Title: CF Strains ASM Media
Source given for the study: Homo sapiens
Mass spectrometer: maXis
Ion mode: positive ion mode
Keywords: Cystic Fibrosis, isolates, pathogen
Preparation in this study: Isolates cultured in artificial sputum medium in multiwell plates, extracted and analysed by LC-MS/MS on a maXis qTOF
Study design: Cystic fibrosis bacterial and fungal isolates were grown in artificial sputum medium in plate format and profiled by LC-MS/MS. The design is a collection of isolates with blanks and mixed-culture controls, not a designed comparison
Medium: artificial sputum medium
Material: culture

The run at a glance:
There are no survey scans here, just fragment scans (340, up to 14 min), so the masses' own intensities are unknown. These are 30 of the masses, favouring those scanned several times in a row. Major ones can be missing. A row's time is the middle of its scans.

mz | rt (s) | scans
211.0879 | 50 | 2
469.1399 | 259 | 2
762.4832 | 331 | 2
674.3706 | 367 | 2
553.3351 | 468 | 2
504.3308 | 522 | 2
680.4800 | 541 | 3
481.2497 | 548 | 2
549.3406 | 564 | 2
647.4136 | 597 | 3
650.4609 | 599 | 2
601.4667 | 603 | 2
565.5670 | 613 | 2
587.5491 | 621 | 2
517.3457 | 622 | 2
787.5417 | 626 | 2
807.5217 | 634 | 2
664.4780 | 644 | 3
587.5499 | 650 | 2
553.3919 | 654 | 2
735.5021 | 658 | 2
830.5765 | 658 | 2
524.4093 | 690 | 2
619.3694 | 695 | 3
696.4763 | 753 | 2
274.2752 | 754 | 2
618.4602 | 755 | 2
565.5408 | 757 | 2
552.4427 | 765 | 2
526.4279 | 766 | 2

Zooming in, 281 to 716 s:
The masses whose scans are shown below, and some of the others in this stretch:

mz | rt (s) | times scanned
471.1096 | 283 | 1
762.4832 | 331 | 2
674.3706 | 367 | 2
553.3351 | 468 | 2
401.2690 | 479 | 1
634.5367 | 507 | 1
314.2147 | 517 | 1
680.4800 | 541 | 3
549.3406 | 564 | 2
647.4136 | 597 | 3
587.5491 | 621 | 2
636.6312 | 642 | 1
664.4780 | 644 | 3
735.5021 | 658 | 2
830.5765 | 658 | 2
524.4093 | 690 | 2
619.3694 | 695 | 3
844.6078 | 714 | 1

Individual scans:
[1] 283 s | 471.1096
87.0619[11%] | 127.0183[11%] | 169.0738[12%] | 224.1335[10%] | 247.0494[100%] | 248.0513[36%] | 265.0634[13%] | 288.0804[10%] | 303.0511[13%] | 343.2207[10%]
Tentative composition C26H16N4NaO4+. This scan alone may not settle the call. Estimated probability 0.60.

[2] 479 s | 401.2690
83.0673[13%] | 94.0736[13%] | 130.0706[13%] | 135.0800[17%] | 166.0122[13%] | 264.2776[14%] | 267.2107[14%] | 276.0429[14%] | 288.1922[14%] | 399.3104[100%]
Tentative composition C23H38NaO4+. This ion alone may not settle the call. Much of the strong signal is not assigned to this ion.

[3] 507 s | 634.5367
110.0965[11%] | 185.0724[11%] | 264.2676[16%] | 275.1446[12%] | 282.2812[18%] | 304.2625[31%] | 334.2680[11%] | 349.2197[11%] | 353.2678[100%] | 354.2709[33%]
Fragments with one fitting formula: 110.0965 C7H12N+. No confident formula. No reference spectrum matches.

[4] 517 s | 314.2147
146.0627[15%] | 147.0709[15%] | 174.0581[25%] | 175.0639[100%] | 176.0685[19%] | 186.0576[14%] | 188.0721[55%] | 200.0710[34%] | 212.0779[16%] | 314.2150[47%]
C20H28NO2+; most likely C20H27NO2 as [M+H]+. No structure assigned. This scan alone may not settle the call. Estimated probability 0.75.
Ranked candidates for C20H27NO2 [M+H]+:
- 1-hydroxy-2-[(Z)-undec-4-enyl]quinolin-4-one, CCCCCCC=CCCCc1cc(=O)c2ccccc2n1O 10%
- 1-methoxy-3-methyl-2-[(E)-non-2-enyl]quinolin-4-one, CCCCCCC=CCc1c(C)c(=O)c2ccccc2n1OC 7%
- 2-((Z)-undec-4'-enyl)-4-hydroxyquinoline N-oxide, CCCCCCC=CCCCc1cc(O)c2ccccc2[n+]1[O-] 5%
- other 78%
Peak formulas, by exact mass:
- 314.2150 = precursor
- 200.0710 = C12H10NO2+ (C8H18 lost)
- 188.0721 = C11H10NO2+ (C9H18 lost)

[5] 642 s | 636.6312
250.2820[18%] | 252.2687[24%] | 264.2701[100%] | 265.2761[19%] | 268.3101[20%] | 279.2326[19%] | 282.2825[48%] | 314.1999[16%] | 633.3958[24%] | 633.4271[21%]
Tentatively the lipid Cer 41:1;O2 (C41H81NO3, [M+H]+). Much of the strong signal is not assigned to this ion.

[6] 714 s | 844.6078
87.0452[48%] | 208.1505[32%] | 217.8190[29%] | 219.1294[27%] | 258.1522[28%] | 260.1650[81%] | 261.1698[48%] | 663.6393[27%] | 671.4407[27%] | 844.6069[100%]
Fragments with one fitting formula: 87.0452 C4H7O2+. No confident formula. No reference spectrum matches.

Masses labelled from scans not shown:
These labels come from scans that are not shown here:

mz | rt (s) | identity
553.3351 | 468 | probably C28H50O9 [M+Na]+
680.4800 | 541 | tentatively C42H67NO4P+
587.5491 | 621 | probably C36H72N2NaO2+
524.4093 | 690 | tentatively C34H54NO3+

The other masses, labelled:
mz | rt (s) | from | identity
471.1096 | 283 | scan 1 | tentatively C26H16N4NaO4+
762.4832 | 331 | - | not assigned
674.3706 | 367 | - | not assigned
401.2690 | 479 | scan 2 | tentatively C23H38NaO4+ (the spectrum may be mixed)
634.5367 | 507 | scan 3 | not assigned
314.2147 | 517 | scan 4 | probably C20H27NO2 [M+H]+
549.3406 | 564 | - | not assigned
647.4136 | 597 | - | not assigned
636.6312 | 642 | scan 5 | tentatively Cer 41:1;O2, C41H81NO3 [M+H]+ (the spectrum may be mixed)
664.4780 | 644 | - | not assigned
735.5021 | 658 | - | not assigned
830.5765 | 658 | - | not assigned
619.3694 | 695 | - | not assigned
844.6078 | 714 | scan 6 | not assigned